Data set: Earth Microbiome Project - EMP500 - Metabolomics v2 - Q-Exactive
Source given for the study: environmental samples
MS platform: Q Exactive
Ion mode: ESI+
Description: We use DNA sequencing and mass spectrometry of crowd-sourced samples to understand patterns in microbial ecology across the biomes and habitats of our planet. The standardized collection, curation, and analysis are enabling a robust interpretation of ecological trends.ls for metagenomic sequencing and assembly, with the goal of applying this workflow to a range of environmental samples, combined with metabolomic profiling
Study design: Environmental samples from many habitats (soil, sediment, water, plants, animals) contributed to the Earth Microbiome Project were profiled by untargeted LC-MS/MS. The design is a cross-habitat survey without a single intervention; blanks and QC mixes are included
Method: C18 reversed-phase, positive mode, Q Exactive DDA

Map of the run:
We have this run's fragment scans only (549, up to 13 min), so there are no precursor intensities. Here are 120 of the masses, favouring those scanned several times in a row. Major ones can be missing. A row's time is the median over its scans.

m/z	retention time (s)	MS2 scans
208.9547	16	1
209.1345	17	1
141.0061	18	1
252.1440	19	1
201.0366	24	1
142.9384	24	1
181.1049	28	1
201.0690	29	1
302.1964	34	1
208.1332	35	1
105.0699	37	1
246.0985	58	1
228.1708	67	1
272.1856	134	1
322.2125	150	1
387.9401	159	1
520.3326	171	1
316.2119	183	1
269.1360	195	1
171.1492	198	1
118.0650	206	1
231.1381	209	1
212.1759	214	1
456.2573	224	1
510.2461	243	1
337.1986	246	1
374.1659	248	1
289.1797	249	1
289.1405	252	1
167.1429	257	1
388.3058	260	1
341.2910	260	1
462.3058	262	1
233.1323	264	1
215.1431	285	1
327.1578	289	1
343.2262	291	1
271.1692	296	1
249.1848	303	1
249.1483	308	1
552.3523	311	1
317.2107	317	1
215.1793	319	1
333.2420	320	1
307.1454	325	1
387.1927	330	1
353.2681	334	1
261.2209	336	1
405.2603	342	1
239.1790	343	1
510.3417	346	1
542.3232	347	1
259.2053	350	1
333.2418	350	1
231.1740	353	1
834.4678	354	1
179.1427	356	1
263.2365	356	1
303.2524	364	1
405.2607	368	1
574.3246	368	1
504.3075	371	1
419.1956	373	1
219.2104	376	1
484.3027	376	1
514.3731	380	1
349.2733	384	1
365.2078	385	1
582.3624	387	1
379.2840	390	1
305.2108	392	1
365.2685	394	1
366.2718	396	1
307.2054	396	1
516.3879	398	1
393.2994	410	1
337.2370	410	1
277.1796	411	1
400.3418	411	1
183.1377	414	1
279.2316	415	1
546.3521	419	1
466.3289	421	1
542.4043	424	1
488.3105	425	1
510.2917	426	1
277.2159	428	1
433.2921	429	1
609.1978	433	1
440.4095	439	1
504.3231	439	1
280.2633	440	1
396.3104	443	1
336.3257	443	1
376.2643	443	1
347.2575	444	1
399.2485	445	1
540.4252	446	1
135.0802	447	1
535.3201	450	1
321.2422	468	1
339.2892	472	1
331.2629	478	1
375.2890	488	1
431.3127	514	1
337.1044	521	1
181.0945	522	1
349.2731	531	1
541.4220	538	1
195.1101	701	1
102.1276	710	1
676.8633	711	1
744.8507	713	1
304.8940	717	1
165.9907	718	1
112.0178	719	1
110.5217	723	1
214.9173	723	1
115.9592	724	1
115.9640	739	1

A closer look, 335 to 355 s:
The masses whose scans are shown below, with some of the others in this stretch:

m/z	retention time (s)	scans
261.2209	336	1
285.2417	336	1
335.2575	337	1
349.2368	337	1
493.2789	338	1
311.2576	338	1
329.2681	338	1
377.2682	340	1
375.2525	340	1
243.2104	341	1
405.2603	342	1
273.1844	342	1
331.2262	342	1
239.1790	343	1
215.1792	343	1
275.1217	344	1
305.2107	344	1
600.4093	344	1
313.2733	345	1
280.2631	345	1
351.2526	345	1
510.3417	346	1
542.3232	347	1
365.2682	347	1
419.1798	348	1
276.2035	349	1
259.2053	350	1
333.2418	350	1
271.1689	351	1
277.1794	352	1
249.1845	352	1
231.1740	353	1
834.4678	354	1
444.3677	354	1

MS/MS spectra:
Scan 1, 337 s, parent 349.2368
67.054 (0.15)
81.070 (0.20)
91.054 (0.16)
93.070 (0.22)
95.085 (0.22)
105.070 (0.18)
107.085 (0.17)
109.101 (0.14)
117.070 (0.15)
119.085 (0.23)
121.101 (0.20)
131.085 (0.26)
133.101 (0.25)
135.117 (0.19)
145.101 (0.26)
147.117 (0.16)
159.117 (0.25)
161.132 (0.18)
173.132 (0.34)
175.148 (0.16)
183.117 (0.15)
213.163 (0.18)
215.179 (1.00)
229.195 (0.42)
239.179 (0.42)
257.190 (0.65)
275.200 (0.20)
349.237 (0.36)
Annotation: Ion formula C21H33O4+; adduct and structure open.
Peak formulas, by exact mass: 67.054 = C5H7+; 81.070 = C6H9+; 91.054 = C7H7+; 93.070 = C7H9+; 95.085 = C7H11+; 105.070 = C8H9+; 107.085 = C8H11+; 109.101 = C8H13+; 117.070 = C9H9+; 119.085 = C9H11+; 121.101 = C9H13+; 131.085 = C10H11+; 133.101 = C10H13+; 135.117 = C10H15+; 145.101 = C11H13+; 147.117 = C11H15+; 159.117 = C12H15+; 161.132 = C12H17+; 173.132 = C13H17+; 175.148 = C13H19+; 183.117 = C14H15+; 213.163 = C16H21+; 215.179 = C16H23+; 229.195 = C17H25+; 239.179 = C18H23+; 257.190 = C18H25O+; 275.200 = C18H27O2+; 349.237 = C21H33O4+ (precursor)

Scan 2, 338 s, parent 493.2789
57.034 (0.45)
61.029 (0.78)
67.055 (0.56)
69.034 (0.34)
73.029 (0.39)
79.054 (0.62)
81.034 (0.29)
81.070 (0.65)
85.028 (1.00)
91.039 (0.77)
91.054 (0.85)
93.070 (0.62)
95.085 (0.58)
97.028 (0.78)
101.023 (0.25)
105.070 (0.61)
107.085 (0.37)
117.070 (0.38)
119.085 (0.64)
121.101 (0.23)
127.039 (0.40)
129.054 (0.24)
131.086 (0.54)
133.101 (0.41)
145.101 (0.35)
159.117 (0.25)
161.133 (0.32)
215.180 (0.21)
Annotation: Ion formula C27H41O8+; adduct and structure open.
Peak formulas, by exact mass: 57.034 = C3H5O+; 61.029 = C2H5O2+; 67.055 = C5H7+; 69.034 = C4H5O+; 73.029 = C3H5O2+; 79.054 = C6H7+; 81.034 = C5H5O+; 81.070 = C6H9+; 85.028 = C4H5O2+; 91.039 = C3H7O3+; 91.054 = C7H7+; 93.070 = C7H9+; 95.085 = C7H11+; 97.028 = C5H5O2+; 101.023 = C4H5O3+; 105.070 = C8H9+; 107.085 = C8H11+; 117.070 = C9H9+; 119.085 = C9H11+; 121.101 = C9H13+; 127.039 = C6H7O3+; 129.054 = C6H9O3+; 131.086 = C10H11+; 133.101 = C10H13+; 145.101 = C11H13+; 159.117 = C12H15+; 161.133 = C12H17+; 215.180 = C16H23+

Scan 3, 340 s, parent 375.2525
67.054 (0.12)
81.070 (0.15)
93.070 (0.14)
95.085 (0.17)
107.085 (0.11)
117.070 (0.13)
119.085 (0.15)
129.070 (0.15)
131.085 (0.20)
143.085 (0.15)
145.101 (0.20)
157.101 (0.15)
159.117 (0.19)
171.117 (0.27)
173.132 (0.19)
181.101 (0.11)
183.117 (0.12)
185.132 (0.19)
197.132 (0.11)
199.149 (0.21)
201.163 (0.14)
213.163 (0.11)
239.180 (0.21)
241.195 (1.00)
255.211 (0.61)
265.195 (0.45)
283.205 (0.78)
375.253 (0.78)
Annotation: Ion formula C23H35O4+; adduct and structure open.
Peak formulas, by exact mass: 67.054 = C5H7+; 81.070 = C6H9+; 93.070 = C7H9+; 95.085 = C7H11+; 107.085 = C8H11+; 117.070 = C9H9+; 119.085 = C9H11+; 129.070 = C10H9+; 131.085 = C10H11+; 143.085 = C11H11+; 145.101 = C11H13+; 157.101 = C12H13+; 159.117 = C12H15+; 171.117 = C13H15+; 173.132 = C13H17+; 181.101 = C14H13+; 183.117 = C14H15+; 185.132 = C14H17+; 197.132 = C15H17+; 199.149 = C15H19+; 201.163 = C15H21+; 213.163 = C16H21+; 239.180 = C18H23+; 241.195 = C18H25+; 255.211 = C19H27+; 265.195 = C20H25+; 283.205 = C20H27O+; 375.253 = C23H35O4+ (precursor)

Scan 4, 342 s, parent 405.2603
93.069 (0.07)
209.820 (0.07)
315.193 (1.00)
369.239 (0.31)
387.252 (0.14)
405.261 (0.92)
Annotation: Likely formula C22H38O5 ([M+Na]+, ion C22H38NaO5+). This scan alone may not settle the call.
Chance of each structure for C22H38O5 [M+Na]+: misoprostol, CCCCC(C)(O)CC=CC1C(O)CC(=O)C1CCCCCCC(=O)OC, p=35%; CCCCC(C)(O)CC=CC1C(O)CC(=O)C1CCCCCCC(=O)CO, p=3%; 15(R)-15-methyl Prostaglandin F2-alpha methyl ester, CCCCCC(C)(O)C=CC1C(O)CC(O)C1CC=CCCCC(=O)OC, p=3%; 16,16-dimethyl Prostaglandin E1, CCCCC(C)(C)C(O)C=CC1C(O)CC(=O)C1CCCCCCC(=O)O, p=3%; none of these, p=56%
Peak formulas, by exact mass: 93.069 = C7H9+; 315.193 = C18H28NaO3+; 405.261 = C22H38NaO5+ (precursor)

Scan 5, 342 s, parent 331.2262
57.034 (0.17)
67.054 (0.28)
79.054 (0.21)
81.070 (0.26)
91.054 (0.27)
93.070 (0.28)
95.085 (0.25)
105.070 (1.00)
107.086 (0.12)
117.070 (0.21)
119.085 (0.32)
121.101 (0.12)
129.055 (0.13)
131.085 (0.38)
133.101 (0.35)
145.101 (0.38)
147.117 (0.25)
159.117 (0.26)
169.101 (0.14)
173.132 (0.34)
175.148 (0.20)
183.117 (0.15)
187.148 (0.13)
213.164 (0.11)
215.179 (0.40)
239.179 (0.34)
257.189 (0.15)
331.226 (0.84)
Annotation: Ion formula C21H31O3+; adduct and structure open.
Peak formulas, by exact mass: 57.034 = C3H5O+; 67.054 = C5H7+; 79.054 = C6H7+; 81.070 = C6H9+; 91.054 = C7H7+; 93.070 = C7H9+; 95.085 = C7H11+; 105.070 = C8H9+; 107.086 = C8H11+; 117.070 = C9H9+; 119.085 = C9H11+; 121.101 = C9H13+; 129.055 = C6H9O3+; 131.085 = C10H11+; 133.101 = C10H13+; 145.101 = C11H13+; 147.117 = C11H15+; 159.117 = C12H15+; 169.101 = C13H13+; 173.132 = C13H17+; 175.148 = C13H19+; 183.117 = C14H15+; 187.148 = C14H19+; 213.164 = C16H21+; 215.179 = C16H23+; 239.179 = C18H23+; 257.189 = C18H25O+; 331.226 = C21H31O3+ (precursor)

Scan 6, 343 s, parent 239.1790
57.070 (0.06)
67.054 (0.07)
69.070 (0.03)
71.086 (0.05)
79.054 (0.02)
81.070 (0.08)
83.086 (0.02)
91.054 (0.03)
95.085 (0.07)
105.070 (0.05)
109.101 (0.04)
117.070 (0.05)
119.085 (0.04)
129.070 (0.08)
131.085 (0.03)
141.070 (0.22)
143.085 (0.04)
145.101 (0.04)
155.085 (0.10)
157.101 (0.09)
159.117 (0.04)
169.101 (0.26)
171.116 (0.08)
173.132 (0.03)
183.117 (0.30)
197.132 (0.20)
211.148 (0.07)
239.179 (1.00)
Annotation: Ion formula C18H23+; adduct and structure open.
Peak formulas, by exact mass: 57.070 = C4H9+; 67.054 = C5H7+; 69.070 = C5H9+; 71.086 = C5H11+; 79.054 = C6H7+; 81.070 = C6H9+; 83.086 = C6H11+; 91.054 = C7H7+; 95.085 = C7H11+; 105.070 = C8H9+; 109.101 = C8H13+; 117.070 = C9H9+; 119.085 = C9H11+; 129.070 = C10H9+; 131.085 = C10H11+; 141.070 = C11H9+; 143.085 = C11H11+; 145.101 = C11H13+; 155.085 = C12H11+; 157.101 = C12H13+; 159.117 = C12H15+; 169.101 = C13H13+; 171.116 = C13H15+; 173.132 = C13H17+; 183.117 = C14H15+; 197.132 = C15H17+; 211.148 = C16H19+; 239.179 = C18H23+ (precursor)

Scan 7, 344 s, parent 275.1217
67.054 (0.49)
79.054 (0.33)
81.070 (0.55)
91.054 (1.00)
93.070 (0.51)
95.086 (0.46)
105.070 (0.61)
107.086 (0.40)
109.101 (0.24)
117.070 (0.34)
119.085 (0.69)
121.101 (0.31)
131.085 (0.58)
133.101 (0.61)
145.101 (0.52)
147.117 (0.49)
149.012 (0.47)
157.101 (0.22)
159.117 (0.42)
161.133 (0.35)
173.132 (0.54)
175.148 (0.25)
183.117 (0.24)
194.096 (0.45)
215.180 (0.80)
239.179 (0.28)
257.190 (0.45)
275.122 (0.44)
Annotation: Fragments with one fitting formula: 173.132 C13H17+, 161.133 C12H17+, 159.117 C12H15+, 157.101 C12H13+, 147.117 C11H15+, 145.101 C11H13+, 133.101 C10H13+, 131.085 C10H11+, 121.101 C9H13+, 119.085 C9H11+, 117.070 C9H9+, 109.101 C8H13+, 107.086 C8H11+, 105.070 C8H9+, 95.086 C7H11+, 93.070 C7H9+, 91.054 C7H7+, 81.070 C6H9+, 79.054 C6H7+, 67.054 C5H7+. Often a marker: 91.054 (benzyl or tropylium); isomers are possible. Formula: undetermined. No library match.

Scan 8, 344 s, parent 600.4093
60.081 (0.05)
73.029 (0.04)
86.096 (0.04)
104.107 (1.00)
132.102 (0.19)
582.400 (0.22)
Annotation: Level 4: C32H57NO9 | [M+H]+.
Peak formulas, by exact mass: 60.081 = C3H10N+; 73.029 = C3H5O2+; 104.107 = C5H14NO+; 132.102 = C6H14NO2+; 582.400 = C32H56NO8+

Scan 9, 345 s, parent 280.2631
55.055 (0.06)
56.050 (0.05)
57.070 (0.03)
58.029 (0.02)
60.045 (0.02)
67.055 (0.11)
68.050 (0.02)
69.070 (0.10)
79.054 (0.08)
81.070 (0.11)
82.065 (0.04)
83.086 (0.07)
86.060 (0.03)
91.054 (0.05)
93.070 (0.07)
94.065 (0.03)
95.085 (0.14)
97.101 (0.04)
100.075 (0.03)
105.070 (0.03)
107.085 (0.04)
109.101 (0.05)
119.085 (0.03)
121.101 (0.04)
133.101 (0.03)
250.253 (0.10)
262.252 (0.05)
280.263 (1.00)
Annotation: Ion formula C18H34NO+; adduct and structure open.
Peak formulas, by exact mass: 55.055 = C4H7+; 56.050 = C3H6N+; 57.070 = C4H9+; 58.029 = C2H4NO+; 60.045 = C2H6NO+; 67.055 = C5H7+; 68.050 = C4H6N+; 69.070 = C5H9+; 79.054 = C6H7+; 81.070 = C6H9+; 82.065 = C5H8N+; 83.086 = C6H11+; 86.060 = C4H8NO+; 91.054 = C7H7+; 93.070 = C7H9+; 94.065 = C6H8N+; 95.085 = C7H11+; 97.101 = C7H13+; 100.075 = C5H10NO+; 105.070 = C8H9+; 107.085 = C8H11+; 109.101 = C8H13+; 119.085 = C9H11+; 121.101 = C9H13+; 133.101 = C10H13+; 250.253 = C17H32N+; 262.252 = C18H32N+; 280.263 = C18H34NO+ (precursor)

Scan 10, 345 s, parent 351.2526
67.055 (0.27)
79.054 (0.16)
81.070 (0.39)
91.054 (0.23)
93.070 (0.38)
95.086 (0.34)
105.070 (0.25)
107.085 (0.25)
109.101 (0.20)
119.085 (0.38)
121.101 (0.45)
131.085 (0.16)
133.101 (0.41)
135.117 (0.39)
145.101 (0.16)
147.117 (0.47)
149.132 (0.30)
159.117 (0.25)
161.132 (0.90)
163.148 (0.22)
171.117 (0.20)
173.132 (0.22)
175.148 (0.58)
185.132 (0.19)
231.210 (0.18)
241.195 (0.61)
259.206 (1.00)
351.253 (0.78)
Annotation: Probably MG 18:4, C21H34O4, as [M+H]+.
Peak formulas, by exact mass: 67.055 = C5H7+; 79.054 = C6H7+; 81.070 = C6H9+; 91.054 = C7H7+; 93.070 = C7H9+; 95.086 = C7H11+; 105.070 = C8H9+; 107.085 = C8H11+; 109.101 = C8H13+; 119.085 = C9H11+; 121.101 = C9H13+; 131.085 = C10H11+; 133.101 = C10H13+; 135.117 = C10H15+; 145.101 = C11H13+; 147.117 = C11H15+; 149.132 = C11H17+; 159.117 = C12H15+; 161.132 = C12H17+; 163.148 = C12H19+; 171.117 = C13H15+; 173.132 = C13H17+; 175.148 = C13H19+; 185.132 = C14H17+; 231.210 = C17H27+; 241.195 = C18H25+; 259.206 = C18H27O+; 351.253 = C21H35O4+ (precursor)

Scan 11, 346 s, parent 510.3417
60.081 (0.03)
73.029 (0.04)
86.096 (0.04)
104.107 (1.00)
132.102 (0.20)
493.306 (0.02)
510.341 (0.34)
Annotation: Likely LDGCC 18:4, CCC=CCC=CCC=CCC=CCCCCC(=O)OCC(O)COC(OCC[N+](C)(C)C)C(=O)[O-] or a close isomer (C28H47NO7, [M+H]+). Likely class: Fatty Acyls.
Peak formulas, by exact mass: 86.096 = C5H12N+; 104.107 = C5H14NO+; 132.102 = C6H14NO2+; 510.341 = C28H48NO7+ (precursor)

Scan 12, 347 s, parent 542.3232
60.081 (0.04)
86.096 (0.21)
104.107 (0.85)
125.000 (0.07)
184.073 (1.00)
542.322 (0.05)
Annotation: Fragments are those of a lysophosphatidylcholine. Mass fits LPC 20:5, C28H48NO7P, as [M+H]+. Double-bond position and branching are not determined.
Peak formulas, by exact mass: 86.096 = C5H12N+; 104.107 = C5H14NO+; 125.000 = C2H6O4P+; 184.073 = C5H15NO4P+; 542.322 = C28H49NO7P+ (precursor)

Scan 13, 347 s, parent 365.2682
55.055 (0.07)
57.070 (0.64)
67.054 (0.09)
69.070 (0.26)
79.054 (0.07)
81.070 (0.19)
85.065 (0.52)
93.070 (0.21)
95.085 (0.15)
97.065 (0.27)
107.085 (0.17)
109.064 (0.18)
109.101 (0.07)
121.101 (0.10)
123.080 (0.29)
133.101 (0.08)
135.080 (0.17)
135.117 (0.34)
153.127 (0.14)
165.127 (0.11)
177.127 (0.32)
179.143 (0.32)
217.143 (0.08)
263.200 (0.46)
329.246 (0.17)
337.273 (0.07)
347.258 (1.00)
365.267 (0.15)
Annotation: Ion formula C22H37O4+; adduct and structure open.
Peak formulas, by exact mass: 55.055 = C4H7+; 57.070 = C4H9+; 67.054 = C5H7+; 69.070 = C5H9+; 79.054 = C6H7+; 81.070 = C6H9+; 85.065 = C5H9O+; 93.070 = C7H9+; 95.085 = C7H11+; 97.065 = C6H9O+; 107.085 = C8H11+; 109.064 = C7H9O+; 109.101 = C8H13+; 121.101 = C9H13+; 123.080 = C8H11O+; 133.101 = C10H13+; 135.080 = C9H11O+; 135.117 = C10H15+; 153.127 = C10H17O+; 165.127 = C11H17O+; 177.127 = C12H17O+; 179.143 = C12H19O+; 217.143 = C11H21O4+; 263.200 = C17H27O2+; 337.273 = C21H37O3+; 347.258 = C22H35O3+; 365.267 = C22H37O4+ (precursor)

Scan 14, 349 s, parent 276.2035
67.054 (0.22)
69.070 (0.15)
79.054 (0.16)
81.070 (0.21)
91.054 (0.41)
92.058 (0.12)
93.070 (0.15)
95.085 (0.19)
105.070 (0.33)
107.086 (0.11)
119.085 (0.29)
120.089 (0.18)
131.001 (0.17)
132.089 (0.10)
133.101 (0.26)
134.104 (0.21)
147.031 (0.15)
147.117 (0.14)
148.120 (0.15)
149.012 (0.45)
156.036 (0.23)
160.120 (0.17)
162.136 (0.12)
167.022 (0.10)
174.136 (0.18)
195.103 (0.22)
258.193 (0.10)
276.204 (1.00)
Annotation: Ion formula C18H27O2+; adduct and structure open. The selected precursor is its M+1 isotope peak.

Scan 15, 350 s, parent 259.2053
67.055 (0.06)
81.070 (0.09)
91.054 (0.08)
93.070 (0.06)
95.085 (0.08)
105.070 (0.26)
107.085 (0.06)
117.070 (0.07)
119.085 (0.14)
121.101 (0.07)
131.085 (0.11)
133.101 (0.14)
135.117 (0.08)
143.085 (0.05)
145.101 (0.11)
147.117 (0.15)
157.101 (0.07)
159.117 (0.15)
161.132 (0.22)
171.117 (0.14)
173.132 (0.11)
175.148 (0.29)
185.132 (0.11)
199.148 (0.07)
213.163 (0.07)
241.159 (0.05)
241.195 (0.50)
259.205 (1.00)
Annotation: Ion formula C18H27O+; adduct and structure open. Likely class: Fatty Acyls.
Peak formulas, by exact mass: 67.055 = C5H7+; 81.070 = C6H9+; 91.054 = C7H7+; 93.070 = C7H9+; 95.085 = C7H11+; 105.070 = C8H9+; 107.085 = C8H11+; 117.070 = C9H9+; 119.085 = C9H11+; 121.101 = C9H13+; 131.085 = C10H11+; 133.101 = C10H13+; 135.117 = C10H15+; 143.085 = C11H11+; 145.101 = C11H13+; 147.117 = C11H15+; 157.101 = C12H13+; 159.117 = C12H15+; 161.132 = C12H17+; 171.117 = C13H15+; 173.132 = C13H17+; 175.148 = C13H19+; 185.132 = C14H17+; 199.148 = C15H19+; 213.163 = C16H21+; 241.195 = C18H25+; 259.205 = C18H27O+ (precursor)

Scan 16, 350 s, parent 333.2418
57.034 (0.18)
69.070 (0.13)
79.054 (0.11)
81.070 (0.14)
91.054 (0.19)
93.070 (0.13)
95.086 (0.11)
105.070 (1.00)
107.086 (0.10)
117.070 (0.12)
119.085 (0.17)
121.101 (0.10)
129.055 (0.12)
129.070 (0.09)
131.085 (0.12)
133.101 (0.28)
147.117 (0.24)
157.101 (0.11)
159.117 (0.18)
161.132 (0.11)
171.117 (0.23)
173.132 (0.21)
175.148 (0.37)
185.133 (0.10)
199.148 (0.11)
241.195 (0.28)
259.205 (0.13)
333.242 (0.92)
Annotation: Comes out with scan 10, and together they fit one molecule, C21H34O4, as [M+H]+ there and [M+H-H2O]+ here. So this ion is probably C21H33O3+.
Peak formulas, by exact mass: 57.034 = C3H5O+; 69.070 = C5H9+; 79.054 = C6H7+; 81.070 = C6H9+; 91.054 = C7H7+; 93.070 = C7H9+; 95.086 = C7H11+; 105.070 = C8H9+; 107.086 = C8H11+; 117.070 = C9H9+; 119.085 = C9H11+; 121.101 = C9H13+; 129.055 = C6H9O3+; 129.070 = C10H9+; 131.085 = C10H11+; 133.101 = C10H13+; 147.117 = C11H15+; 157.101 = C12H13+; 159.117 = C12H15+; 161.132 = C12H17+; 171.117 = C13H15+; 173.132 = C13H17+; 175.148 = C13H19+; 185.133 = C14H17+; 199.148 = C15H19+; 241.195 = C18H25+; 259.205 = C18H27O+; 333.242 = C21H33O3+ (precursor)

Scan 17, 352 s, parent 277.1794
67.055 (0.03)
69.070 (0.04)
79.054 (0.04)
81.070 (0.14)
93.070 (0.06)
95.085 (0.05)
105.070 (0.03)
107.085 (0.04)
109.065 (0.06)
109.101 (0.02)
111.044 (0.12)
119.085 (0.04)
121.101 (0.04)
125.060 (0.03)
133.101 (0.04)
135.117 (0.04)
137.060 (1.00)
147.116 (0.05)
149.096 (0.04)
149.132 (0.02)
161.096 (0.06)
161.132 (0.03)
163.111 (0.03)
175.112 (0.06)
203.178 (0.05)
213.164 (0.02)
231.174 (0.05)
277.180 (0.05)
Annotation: Ion formula C17H25O3+; adduct and structure open.
Peak formulas, by exact mass: 81.070 = C6H9+; 93.070 = C7H9+; 95.085 = C7H11+; 109.065 = C7H9O+; 111.044 = C6H7O2+; 119.085 = C9H11+; 133.101 = C10H13+; 135.117 = C10H15+; 137.060 = C8H9O2+; 147.116 = C11H15+; 149.096 = C10H13O+; 161.096 = C11H13O+; 175.112 = C12H15O+; 203.178 = C15H23+; 231.174 = C16H23O+; 277.180 = C17H25O3+ (precursor)

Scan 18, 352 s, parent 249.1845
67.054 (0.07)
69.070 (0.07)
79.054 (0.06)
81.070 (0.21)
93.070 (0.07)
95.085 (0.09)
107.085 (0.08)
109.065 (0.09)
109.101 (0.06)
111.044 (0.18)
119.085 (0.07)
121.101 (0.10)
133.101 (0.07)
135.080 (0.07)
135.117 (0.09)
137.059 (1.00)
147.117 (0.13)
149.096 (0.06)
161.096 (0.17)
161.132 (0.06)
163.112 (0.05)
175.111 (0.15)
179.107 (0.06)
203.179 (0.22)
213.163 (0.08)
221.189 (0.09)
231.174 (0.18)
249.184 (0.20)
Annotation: Ion formula C16H25O2+; adduct and structure open.
Peak formulas, by exact mass: 67.054 = C5H7+; 69.070 = C5H9+; 79.054 = C6H7+; 81.070 = C6H9+; 93.070 = C7H9+; 95.085 = C7H11+; 107.085 = C8H11+; 109.065 = C7H9O+; 109.101 = C8H13+; 111.044 = C6H7O2+; 119.085 = C9H11+; 121.101 = C9H13+; 133.101 = C10H13+; 135.080 = C9H11O+; 135.117 = C10H15+; 137.059 = C8H9O2+; 147.117 = C11H15+; 149.096 = C10H13O+; 161.096 = C11H13O+; 161.132 = C12H17+; 163.112 = C11H15O+; 175.111 = C12H15O+; 179.107 = C11H15O2+; 203.179 = C15H23+; 213.163 = C16H21+; 221.189 = C15H25O+; 231.174 = C16H23O+; 249.184 = C16H25O2+ (precursor)

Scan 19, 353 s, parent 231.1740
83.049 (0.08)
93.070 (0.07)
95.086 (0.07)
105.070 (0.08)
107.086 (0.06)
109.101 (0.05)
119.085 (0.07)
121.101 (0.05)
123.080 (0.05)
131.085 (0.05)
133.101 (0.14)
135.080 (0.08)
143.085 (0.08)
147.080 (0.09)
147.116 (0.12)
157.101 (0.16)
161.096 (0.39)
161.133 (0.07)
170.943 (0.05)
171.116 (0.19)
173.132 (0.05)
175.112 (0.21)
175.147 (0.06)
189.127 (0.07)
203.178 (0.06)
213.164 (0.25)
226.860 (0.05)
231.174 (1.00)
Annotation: Ion formula C16H23O+; adduct and structure open.
Peak formulas, by exact mass: 83.049 = C5H7O+; 93.070 = C7H9+; 95.086 = C7H11+; 105.070 = C8H9+; 107.086 = C8H11+; 109.101 = C8H13+; 119.085 = C9H11+; 121.101 = C9H13+; 123.080 = C8H11O+; 131.085 = C10H11+; 133.101 = C10H13+; 135.080 = C9H11O+; 143.085 = C11H11+; 147.080 = C10H11O+; 147.116 = C11H15+; 157.101 = C12H13+; 161.096 = C11H13O+; 161.133 = C12H17+; 171.116 = C13H15+; 173.132 = C13H17+; 175.112 = C12H15O+; 175.147 = C13H19+; 189.127 = C13H17O+; 213.164 = C16H21+; 231.174 = C16H23O+ (precursor)

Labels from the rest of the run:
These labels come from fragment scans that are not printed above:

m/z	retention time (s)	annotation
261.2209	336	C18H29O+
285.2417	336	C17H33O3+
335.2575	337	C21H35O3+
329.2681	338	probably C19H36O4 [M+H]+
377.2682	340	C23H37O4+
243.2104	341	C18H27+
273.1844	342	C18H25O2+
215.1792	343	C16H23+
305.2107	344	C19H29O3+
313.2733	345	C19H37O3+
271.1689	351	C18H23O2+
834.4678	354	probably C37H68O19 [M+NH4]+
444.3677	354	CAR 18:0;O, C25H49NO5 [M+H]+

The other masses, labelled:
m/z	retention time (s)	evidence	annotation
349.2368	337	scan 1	C21H33O4+
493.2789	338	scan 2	C27H41O8+
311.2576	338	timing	probably [M+H-H2O]+ of the molecule that gives 329.2681 (C19H36O4)
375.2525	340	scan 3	C23H35O4+
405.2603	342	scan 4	probably C22H38O5 [M+Na]+
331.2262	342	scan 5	C21H31O3+
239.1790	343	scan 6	C18H23+
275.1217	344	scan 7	unassigned
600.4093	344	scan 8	probably C32H57NO9 [M+H]+
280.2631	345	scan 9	C18H34NO+
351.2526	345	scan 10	likely MG 18:4, C21H34O4 [M+H]+
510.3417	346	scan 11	likely LDGCC 18:4 or an isomer, C28H47NO7 [M+H]+
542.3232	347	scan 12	LPC 20:5, C28H48NO7P [M+H]+
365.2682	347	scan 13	C22H37O4+
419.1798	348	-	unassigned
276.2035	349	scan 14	perhaps an isotope peak of C18H27O2+
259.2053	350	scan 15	C18H27O+
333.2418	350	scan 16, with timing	probably [M+H-H2O]+ of the molecule that gives 351.2526 (likely MG 18:4)
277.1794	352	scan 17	C17H25O3+
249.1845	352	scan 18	C16H25O2+
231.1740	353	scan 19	C16H23O+

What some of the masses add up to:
- At 338 s, 2 masses probably come from one molecule, C19H36O4: 329.2681 [M+H]+ and 311.2576 [M+H-H2O]+.
- At 345 s, 2 masses probably come from one molecule, likely MG 18:4 (C21H34O4): 351.2526 [M+H]+ and 333.2418 [M+H-H2O]+.